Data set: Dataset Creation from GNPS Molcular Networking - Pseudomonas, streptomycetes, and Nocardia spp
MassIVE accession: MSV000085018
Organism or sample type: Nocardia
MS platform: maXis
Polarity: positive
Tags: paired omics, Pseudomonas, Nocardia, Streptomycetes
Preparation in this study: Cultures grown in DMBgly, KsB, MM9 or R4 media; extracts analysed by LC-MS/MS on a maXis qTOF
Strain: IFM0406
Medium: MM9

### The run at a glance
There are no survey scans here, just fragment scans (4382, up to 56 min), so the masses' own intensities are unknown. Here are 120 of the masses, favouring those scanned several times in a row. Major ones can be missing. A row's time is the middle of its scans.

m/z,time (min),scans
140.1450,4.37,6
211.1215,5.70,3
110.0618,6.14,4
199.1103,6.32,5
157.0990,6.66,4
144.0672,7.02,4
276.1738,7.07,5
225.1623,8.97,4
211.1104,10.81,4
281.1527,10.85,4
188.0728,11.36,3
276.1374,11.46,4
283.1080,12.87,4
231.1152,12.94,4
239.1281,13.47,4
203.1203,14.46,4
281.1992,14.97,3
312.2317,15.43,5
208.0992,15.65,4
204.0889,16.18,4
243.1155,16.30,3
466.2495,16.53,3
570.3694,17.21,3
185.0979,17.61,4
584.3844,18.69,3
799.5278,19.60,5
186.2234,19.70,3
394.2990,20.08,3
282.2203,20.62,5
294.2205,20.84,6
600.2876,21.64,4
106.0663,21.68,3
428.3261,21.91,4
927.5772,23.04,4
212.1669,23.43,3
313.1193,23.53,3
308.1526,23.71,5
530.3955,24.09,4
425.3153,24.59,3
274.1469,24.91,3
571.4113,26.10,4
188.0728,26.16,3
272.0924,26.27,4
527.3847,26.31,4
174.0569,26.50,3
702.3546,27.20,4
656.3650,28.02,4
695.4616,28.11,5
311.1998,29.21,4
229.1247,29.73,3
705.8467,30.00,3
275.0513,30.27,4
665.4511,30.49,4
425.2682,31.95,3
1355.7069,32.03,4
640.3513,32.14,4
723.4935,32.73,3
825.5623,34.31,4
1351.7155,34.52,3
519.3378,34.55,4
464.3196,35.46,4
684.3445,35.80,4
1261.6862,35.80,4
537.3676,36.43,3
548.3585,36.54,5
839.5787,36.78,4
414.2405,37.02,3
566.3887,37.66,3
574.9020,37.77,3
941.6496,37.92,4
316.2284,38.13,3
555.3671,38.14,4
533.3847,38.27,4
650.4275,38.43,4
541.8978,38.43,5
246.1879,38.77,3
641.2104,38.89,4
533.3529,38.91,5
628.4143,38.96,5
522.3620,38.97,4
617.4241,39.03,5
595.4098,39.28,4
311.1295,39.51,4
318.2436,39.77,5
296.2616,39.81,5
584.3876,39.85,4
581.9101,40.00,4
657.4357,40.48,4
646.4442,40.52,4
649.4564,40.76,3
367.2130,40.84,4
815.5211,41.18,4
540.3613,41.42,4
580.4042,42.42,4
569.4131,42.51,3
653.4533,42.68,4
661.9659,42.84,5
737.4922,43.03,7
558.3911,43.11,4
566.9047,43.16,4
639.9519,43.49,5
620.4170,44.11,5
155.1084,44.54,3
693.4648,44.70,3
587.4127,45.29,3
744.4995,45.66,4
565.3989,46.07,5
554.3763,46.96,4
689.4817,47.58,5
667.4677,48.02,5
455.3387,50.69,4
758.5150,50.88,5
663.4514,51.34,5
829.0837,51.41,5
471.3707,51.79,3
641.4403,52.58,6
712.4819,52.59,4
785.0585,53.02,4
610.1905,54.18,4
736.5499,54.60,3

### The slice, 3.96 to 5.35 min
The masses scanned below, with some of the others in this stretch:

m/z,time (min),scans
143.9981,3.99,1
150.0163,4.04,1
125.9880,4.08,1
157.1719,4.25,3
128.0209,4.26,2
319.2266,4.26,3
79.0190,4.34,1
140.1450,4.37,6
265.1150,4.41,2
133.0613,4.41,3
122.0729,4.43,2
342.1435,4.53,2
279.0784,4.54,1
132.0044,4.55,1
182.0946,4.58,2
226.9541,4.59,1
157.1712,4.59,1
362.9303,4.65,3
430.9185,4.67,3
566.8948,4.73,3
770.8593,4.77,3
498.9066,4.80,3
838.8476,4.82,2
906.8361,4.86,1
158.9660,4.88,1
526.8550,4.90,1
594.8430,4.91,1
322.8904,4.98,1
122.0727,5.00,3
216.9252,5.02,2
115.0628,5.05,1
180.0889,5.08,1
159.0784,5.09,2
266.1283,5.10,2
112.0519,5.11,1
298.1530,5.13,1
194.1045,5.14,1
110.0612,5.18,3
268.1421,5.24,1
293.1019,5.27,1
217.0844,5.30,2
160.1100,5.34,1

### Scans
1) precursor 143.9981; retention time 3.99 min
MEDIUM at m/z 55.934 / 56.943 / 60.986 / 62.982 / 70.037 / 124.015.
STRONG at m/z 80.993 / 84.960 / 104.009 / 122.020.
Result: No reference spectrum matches. No formula scored well.

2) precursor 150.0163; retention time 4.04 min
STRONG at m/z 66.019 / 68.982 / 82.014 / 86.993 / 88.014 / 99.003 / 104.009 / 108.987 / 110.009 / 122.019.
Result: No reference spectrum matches. No formula scored well. Mass differences fit CO to 122.019, CH2O2 to 104.009.

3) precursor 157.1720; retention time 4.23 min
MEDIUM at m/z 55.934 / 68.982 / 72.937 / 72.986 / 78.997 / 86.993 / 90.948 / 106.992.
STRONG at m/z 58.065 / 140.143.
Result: Likely formula C9H20N2 ([M+H]+, ion C9H21N2+). (p = 0.90).
Peak assignments:
- m/z 58.065 C3H8N+ (loss of C6H13N)
- m/z 140.143 C9H18N+ (loss of NH3)
Possible structures for C9H20N2 [M+H]+ (probability):
- 34% 4-Amino-2,2,6,6-tetramethylpyridine, CC1(C)CC(N)CC(C)(C)N1
- 66% none of these

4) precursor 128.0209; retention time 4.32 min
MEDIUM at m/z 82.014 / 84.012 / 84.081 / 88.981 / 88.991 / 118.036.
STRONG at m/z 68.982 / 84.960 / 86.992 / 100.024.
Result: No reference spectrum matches. No formula scored well. Mass differences fit CO to 100.024, CH2O2 to 82.014.

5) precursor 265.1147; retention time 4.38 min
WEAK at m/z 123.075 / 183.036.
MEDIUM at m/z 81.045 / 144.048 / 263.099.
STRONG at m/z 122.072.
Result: Composition C12H17N4OS+; not identified further. (p = 1.00).
Peak assignments:
- m/z 81.045 C4H5N2+
- m/z 122.072 C6H8N3+
- m/z 144.048 C6H10NOS+

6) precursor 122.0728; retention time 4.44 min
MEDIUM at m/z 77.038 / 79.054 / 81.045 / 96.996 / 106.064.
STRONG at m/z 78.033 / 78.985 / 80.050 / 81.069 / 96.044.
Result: Likely formula C6H7N3 ([M+H]+, ion C6H8N3+). Much of the strong signal is not assigned to this ion.

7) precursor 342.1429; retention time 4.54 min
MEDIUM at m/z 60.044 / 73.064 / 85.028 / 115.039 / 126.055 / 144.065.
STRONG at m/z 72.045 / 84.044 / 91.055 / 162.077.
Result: Likely formula C12H23NO10 ([M+H]+, ion C12H24NO10+). (p = 0.87).
Peak assignments:
- m/z 60.044 C2H6NO+
- m/z 72.045 C3H6NO+
- m/z 73.064 C4H9O+
- m/z 84.044 C4H6NO+
- m/z 85.028 C4H5O2+
- m/z 91.055 C7H7+
- m/z 115.039 C5H7O3+
- m/z 126.055 C6H8NO2+
- m/z 144.065 C6H10NO3+
- m/z 162.077 C6H12NO4+
Possible structures for C12H23NO10 [M+H]+ (probability):
- 24% Trehalosamine, NC1C(OC2OC(CO)C(O)C(O)C2O)OC(CO)C(O)C1O
- 16% 6-(alpha-glucosaminyl)-1D-myo-inositol, NC1C(OC2C(O)C(O)C(O)C(O)C2O)OC(CO)C(O)C1O
- 5% NC(C=O)C(O)C(OC1OC(CO)C(O)C(O)C1O)C(O)CO
- 55% none of these

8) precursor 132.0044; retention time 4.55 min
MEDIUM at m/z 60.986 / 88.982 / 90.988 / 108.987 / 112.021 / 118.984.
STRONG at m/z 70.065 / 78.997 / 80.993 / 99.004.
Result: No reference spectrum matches. No formula scored well.

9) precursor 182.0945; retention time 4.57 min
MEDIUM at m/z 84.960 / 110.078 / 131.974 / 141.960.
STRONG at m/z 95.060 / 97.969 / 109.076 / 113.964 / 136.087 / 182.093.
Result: Tentative composition C8H12N3O2+. The call may need more than this one scan. (p = 0.80).
Peak assignments:
- m/z 95.060 C5H7N2+ (loss of C3H5NO2)
- m/z 109.076 C6H9N2+ (loss of C2H3NO2)
- m/z 136.087 C7H10N3+ (loss of CH2O2)
Possible structures for C8H11N3O2 [M+H]+ (probability):
- 10% CC1NC(C(=O)O)Cc2[nH]cnc21
- 3% Cn1cnc2c1CC(C(=O)O)NC2
- 87% none of these

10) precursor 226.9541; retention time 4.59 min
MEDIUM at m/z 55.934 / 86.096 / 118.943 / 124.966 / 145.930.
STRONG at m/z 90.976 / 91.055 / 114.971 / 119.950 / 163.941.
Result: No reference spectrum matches. No formula scored well.

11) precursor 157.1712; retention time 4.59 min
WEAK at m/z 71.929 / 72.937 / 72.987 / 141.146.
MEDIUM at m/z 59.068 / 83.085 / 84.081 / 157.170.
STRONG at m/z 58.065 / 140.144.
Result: Likely formula C9H20N2 ([M+H]+, ion C9H21N2+). (p = 0.87).
Peak assignments:
- m/z 58.065 C3H8N+ (loss of C6H13N)
- m/z 83.085 C6H11+ (loss of C3H10N2)
- m/z 84.081 C5H10N+ (loss of C4H11N)
- m/z 140.144 C9H18N+ (loss of NH3)
- m/z 157.170 precursor

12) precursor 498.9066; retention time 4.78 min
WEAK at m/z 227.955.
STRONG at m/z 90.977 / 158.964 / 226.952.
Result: Likely salt cluster ion: C7H3O10F6Na6+. (p = 0.96)

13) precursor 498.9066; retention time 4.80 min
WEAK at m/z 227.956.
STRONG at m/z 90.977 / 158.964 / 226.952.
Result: Likely salt cluster ion: C7H3O10F6Na6+. (p = 0.96)

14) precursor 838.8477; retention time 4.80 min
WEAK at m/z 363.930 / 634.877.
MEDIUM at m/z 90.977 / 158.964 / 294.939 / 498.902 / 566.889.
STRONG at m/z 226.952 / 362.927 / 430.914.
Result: Likely salt cluster ion: C12H8O20F6Na11+. (p = 0.89)

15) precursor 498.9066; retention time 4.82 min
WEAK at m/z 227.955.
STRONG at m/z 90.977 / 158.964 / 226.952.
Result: Likely salt cluster ion: C7H3O10F6Na6+. (p = 0.96)

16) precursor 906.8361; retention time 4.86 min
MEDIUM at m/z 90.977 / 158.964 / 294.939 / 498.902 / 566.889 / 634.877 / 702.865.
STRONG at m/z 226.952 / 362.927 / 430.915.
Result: Likely salt cluster ion: C13H13O26Na14+. (p = 0.90)

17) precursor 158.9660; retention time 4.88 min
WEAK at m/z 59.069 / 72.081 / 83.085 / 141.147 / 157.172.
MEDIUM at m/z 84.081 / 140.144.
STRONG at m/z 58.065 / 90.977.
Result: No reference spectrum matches. No formula scored well.

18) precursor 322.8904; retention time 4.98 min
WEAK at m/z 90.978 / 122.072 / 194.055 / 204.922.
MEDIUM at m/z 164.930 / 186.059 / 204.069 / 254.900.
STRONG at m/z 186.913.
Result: Reads as inorganic or metal-containing ion. (p = 0.80)

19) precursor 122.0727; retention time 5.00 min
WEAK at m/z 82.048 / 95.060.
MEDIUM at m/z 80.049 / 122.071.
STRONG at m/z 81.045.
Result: Composition C6H8N3+; not identified further. (p = 1.00).
Peak assignments:
- m/z 80.049 C5H6N+ (loss of CH2N2)
- m/z 81.045 C4H5N2+ (loss of C2H3N)
- m/z 122.071 precursor

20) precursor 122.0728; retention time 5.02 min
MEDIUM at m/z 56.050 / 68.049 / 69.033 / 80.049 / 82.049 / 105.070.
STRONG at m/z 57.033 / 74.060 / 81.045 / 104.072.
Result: Tentative composition C6H8N3+. (p = 0.87).
Peak assignments:
- m/z 56.050 C3H6N+ (loss of C3H2N2)
- m/z 68.049 C4H6N+ (loss of C2H2N2)
- m/z 80.049 C5H6N+ (loss of CH2N2)
- m/z 81.045 C4H5N2+ (loss of C2H3N)

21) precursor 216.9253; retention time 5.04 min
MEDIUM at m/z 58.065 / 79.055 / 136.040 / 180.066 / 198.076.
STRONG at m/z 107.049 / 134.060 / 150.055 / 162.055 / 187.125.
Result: Likely salt cluster ion: C2O2ClF3Na3+. A better scan would help confirm this. (p = 0.95)

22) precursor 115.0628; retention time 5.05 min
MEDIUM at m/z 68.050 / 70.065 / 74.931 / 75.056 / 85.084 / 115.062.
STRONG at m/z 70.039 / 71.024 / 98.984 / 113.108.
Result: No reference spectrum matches. No formula scored well. Mass differences fit CH3NO to 70.039. Fragments with one fitting formula: 71.024 C2H3N2O+, 70.065 C4H8N+, 68.050 C4H6N+.

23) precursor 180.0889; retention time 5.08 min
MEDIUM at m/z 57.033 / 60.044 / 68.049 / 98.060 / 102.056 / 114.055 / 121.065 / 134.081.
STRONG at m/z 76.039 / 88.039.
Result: Likely formula C6H13NO5 ([M+H]+, ion C6H14NO5+). (p = 1.00).
Peak assignments:
- m/z 57.033 C3H5O+
- m/z 60.044 C2H6NO+
- m/z 68.049 C4H6N+
- m/z 76.039 C2H6NO2+
- m/z 88.039 C3H6NO2+ (loss of C3H8O3)
- m/z 98.060 C5H8NO+
- m/z 102.056 C4H8NO2+ (loss of C2H6O3)
- m/z 114.055 C5H8NO2+
- m/z 134.081 C5H12NO3+ (loss of CH2O2)
Possible structures for C6H13NO5 [M+H]+ (probability):
- 49% Tricine, O=C(O)CNC(CO)(CO)CO
- 8% 2-(2,3,4-trihydroxybutylamino)acetic acid, O=C(O)CNCC(O)C(O)CO
- 43% none of these

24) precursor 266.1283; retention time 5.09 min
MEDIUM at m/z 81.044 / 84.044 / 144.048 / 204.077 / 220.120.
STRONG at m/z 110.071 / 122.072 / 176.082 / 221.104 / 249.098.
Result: Likely formula C11H15N5O3 ([M+H]+, ion C11H16N5O3+). (p = 0.85).
Peak assignments:
- m/z 81.044 C4H5N2+
- m/z 84.044 C4H6NO+
- m/z 110.071 C5H8N3+
- m/z 122.072 C6H8N3+
- m/z 176.082 C9H10N3O+ (loss of C2H6N2O2)
- m/z 204.077 C10H10N3O2+ (loss of CH6N2O)
- m/z 220.120 C10H14N5O+ (loss of CH2O2)
- m/z 221.104 C10H13N4O2+ (loss of CH3NO)
- m/z 249.098 C11H13N4O3+ (loss of NH3)
Possible structures (probability):
- 19% NC(=O)CCC1NC(=O)C(Cc2cnc[nH]2)NC1=O as [M+H]+ (in silico)
- 4% glutaminylhistidine, NC(=O)CCC(N)C(=O)NC(Cc1cnc[nH]1)C(=O)O as [M+H-H2O]+
- 77% none of these

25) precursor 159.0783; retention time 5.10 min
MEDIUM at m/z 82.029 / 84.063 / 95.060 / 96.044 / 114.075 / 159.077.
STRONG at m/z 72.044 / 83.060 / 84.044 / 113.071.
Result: Level 3: C6H10N2O3 | [M+H]+ | 5-hydroxyectoine or isomer | CC1=NC(C(=O)O)C(O)CN1.
Peak assignments:
- m/z 72.044 C3H6NO+ (loss of C3H5NO2)
- m/z 83.060 C4H7N2+ (loss of C2H4O3)
- m/z 84.044 C4H6NO+ (loss of C2H5NO2)
- m/z 95.060 C5H7N2+ (loss of CH2O2 + H2O)
- m/z 96.044 C5H6NO+ (loss of CH5NO2)
- m/z 113.071 C5H9N2O+ (loss of CH2O2)
- m/z 159.077 precursor

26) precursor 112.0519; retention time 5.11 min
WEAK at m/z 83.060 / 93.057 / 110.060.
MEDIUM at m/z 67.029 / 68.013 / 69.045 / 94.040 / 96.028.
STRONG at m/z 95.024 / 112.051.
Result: C4H5N3O, seen as [M+H]+. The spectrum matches Cytosine, Nc1ccnc(=O)[nH]1 (MSI level 2).
Peak assignments:
- m/z 67.029 C3H3N2+ (loss of CH3NO)
- m/z 68.013 C3H2NO+ (loss of CH4N2)
- m/z 69.045 C3H5N2+ (loss of HNCO)
- m/z 94.040 C4H4N3+ (loss of H2O)
- m/z 95.024 C4H3N2O+ (loss of NH3)
- m/z 112.051 precursor

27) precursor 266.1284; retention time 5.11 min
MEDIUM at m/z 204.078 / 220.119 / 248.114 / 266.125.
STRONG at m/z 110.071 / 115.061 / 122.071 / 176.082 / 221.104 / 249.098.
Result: Likely formula C11H15N5O3 ([M+H]+, ion C11H16N5O3+). (p = 0.86).
Peak assignments:
- m/z 110.071 C5H8N3+
- m/z 122.071 C6H8N3+
- m/z 176.082 C9H10N3O+ (loss of C2H6N2O2)
- m/z 204.078 C10H10N3O2+ (loss of CH6N2O)
- m/z 220.119 C10H14N5O+ (loss of CH2O2)
- m/z 221.104 C10H13N4O2+ (loss of CH3NO)
- m/z 248.114 C11H14N5O2+ (loss of H2O)
- m/z 249.098 C11H13N4O3+ (loss of NH3)
- m/z 266.125 precursor
Possible structures (probability):
- 19% NC(=O)CCC1NC(=O)C(Cc2cnc[nH]2)NC1=O as [M+H]+ (in silico)
- 4% glutaminylhistidine, NC(=O)CCC(N)C(=O)NC(Cc1cnc[nH]1)C(=O)O as [M+H-H2O]+
- 77% none of these

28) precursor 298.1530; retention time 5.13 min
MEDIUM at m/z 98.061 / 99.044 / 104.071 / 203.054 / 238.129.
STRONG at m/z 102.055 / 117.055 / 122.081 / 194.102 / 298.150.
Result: Tentative composition C11H24NO8+. (p = 0.66).
Peak assignments:
- m/z 98.061 C5H8NO+
- m/z 99.044 C5H7O2+
- m/z 102.055 C4H8NO2+
- m/z 104.071 C4H10NO2+
- m/z 117.055 C5H9O3+
- m/z 122.081 C4H12NO3+
- m/z 194.102 C7H16NO5+
- m/z 203.054 C8H11O6+
- m/z 238.129 C9H20NO6+ (loss of C2H4O2)
- m/z 298.150 precursor

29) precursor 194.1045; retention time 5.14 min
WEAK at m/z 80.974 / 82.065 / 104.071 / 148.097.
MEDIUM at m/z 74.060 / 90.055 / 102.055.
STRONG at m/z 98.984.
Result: Tentative composition C7H16NO5+. The call may need more than this one scan. Much of the strong signal is not assigned to this ion.

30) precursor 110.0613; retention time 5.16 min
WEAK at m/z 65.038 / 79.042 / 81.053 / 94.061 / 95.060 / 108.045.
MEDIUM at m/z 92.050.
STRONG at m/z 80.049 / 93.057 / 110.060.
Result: [M+H]+ of 3-pyridinemethanol (C6H7NO); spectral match. OCc1cccnc1.
Peak assignments:
- m/z 65.038 C5H5+ (loss of CH3NO)
- m/z 80.049 C5H6N+ (loss of CH2O)
- m/z 92.050 C6H6N+ (loss of H2O)
- m/z 93.057 C6H7N+•
- m/z 110.060 precursor

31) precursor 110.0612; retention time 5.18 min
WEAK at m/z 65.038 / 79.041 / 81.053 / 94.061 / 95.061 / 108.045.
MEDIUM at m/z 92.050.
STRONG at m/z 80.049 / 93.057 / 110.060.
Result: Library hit: 3-pyridinemethanol; C6H7NO; [M+H]+; OCc1cccnc1.
Peak assignments:
- m/z 65.038 C5H5+ (loss of CH3NO)
- m/z 80.049 C5H6N+ (loss of CH2O)
- m/z 92.050 C6H6N+ (loss of H2O)
- m/z 93.057 C6H7N+•
- m/z 110.060 precursor

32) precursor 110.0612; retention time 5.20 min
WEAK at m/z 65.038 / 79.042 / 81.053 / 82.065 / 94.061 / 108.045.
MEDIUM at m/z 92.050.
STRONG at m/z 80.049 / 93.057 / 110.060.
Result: Level 2: 3-pyridinemethanol | C6H7NO | [M+H]+ | OCc1cccnc1.
Peak assignments:
- m/z 65.038 C5H5+ (loss of CH3NO)
- m/z 80.049 C5H6N+ (loss of CH2O)
- m/z 92.050 C6H6N+ (loss of H2O)
- m/z 93.057 C6H7N+•
- m/z 110.060 precursor

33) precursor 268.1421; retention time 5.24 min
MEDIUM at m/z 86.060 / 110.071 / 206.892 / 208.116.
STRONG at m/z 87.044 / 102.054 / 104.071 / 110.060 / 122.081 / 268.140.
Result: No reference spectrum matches. Tentative formulas, best first: C10H22NO7+, score 0.40. Mass differences fit C6H10O4 to 122.081. Fragments with one fitting formula: 122.081 C4H12NO3+, 110.071 C5H8N3+, 104.071 C4H10NO2+, 102.054 C4H8NO2+, 87.044 C4H7O2+, 86.060 C4H8NO+. Often a marker: 110.071 (histidine immonium); isomers are possible.

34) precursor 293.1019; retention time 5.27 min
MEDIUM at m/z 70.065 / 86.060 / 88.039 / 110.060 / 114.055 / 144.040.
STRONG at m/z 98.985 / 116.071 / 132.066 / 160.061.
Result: Composition C10H17N2O8+; not identified further. (p = 0.99).
Peak assignments:
- m/z 70.065 C4H8N+
- m/z 86.060 C4H8NO+
- m/z 88.039 C3H6NO2+
- m/z 110.060 C6H8NO+
- m/z 114.055 C5H8NO2+
- m/z 116.071 C5H10NO2+
- m/z 132.066 C5H10NO3+
- m/z 160.061 C6H10NO4+

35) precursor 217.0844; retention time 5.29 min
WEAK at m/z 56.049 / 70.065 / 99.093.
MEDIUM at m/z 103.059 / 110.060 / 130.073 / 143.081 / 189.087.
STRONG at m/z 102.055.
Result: Likely formula C8H12N2O5 ([M+H]+, ion C8H13N2O5+). (p = 0.83).
Peak assignments:
- m/z 102.055 C4H8NO2+
- m/z 110.060 C6H8NO+
- m/z 143.081 C6H11N2O2+ (loss of C2H2O3)
- m/z 189.087 C7H13N2O4+ (loss of CO)
Possible structures (probability):
- 22% 2-[4-(carboxymethyl)-3-oxopiperazin-1-yl]acetic acid, O=C(O)CN1CCN(CC(=O)O)C(=O)C1 as [M+H]+
- 11% Ethylenediaminetriacetic acid, O=C(O)CNCCN(CC(=O)O)CC(=O)O as [M+H-H2O]+
- 67% none of these

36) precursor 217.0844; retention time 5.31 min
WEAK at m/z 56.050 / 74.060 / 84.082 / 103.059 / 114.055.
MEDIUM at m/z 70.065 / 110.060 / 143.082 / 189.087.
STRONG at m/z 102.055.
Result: Likely formula C8H12N2O5 ([M+H]+, ion C8H13N2O5+). (p = 0.93). Class: Carboxylic acids and derivatives.
Peak assignments:
- m/z 70.065 C4H8N+
- m/z 102.055 C4H8NO2+
- m/z 110.060 C6H8NO+
- m/z 143.082 C6H11N2O2+ (loss of C2H2O3)
- m/z 189.087 C7H13N2O4+ (loss of CO)
Possible structures (probability):
- 39% 2-[4-(carboxymethyl)-3-oxopiperazin-1-yl]acetic acid, O=C(O)CN1CCN(CC(=O)O)C(=O)C1 as [M+H]+
- 10% Ethylenediaminetriacetic acid, O=C(O)CNCCN(CC(=O)O)CC(=O)O as [M+H-H2O]+
- 51% none of these

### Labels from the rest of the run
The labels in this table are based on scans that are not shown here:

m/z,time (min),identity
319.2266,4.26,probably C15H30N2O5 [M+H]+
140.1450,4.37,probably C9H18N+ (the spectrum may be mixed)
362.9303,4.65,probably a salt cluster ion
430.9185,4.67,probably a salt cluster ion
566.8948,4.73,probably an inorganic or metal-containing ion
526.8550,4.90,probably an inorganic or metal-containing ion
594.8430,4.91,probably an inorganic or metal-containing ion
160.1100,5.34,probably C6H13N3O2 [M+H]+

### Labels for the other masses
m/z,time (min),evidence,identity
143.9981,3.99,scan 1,not assigned
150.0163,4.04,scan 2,not assigned
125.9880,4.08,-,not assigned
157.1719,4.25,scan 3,probably C9H20N2 [M+H]+
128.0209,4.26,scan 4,not assigned
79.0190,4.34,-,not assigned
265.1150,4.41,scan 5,C12H17N4OS+
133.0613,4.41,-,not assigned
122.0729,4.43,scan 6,probably C6H7N3 [M+H]+ (the spectrum may be mixed)
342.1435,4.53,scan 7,probably C12H23NO10 [M+H]+
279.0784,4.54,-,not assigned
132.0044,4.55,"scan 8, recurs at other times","not assigned (perhaps background, or a peak's tail)"
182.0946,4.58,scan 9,tentatively C8H12N3O2+
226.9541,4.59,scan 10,not assigned
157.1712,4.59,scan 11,probably C9H20N2 [M+H]+
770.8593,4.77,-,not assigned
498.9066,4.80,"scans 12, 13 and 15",probably a salt cluster ion
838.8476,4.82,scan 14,probably a salt cluster ion
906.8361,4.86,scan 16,probably a salt cluster ion
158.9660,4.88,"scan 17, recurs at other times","not assigned (perhaps background, or a peak's tail)"
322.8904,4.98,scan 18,probably an inorganic or metal-containing ion
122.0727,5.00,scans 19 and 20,C6H8N3+
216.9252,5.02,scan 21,probably a salt cluster ion
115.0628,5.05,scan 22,not assigned
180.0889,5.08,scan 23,probably C6H13NO5 [M+H]+
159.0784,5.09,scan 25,"tentatively 5-hydroxyectoine or an isomer, C6H10N2O3 [M+H]+"
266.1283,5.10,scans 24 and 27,probably C11H15N5O3 [M+H]+
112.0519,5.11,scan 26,"putatively Cytosine, C4H5N3O [M+H]+"
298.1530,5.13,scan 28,tentatively C11H24NO8+
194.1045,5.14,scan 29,tentatively C7H16NO5+ (the spectrum may be mixed)
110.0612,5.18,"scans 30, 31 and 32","putatively 3-pyridinemethanol, C6H7NO [M+H]+"
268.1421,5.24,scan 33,not assigned
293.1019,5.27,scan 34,C10H17N2O8+
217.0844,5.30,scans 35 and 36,probably C8H12N2O5 [M+H]+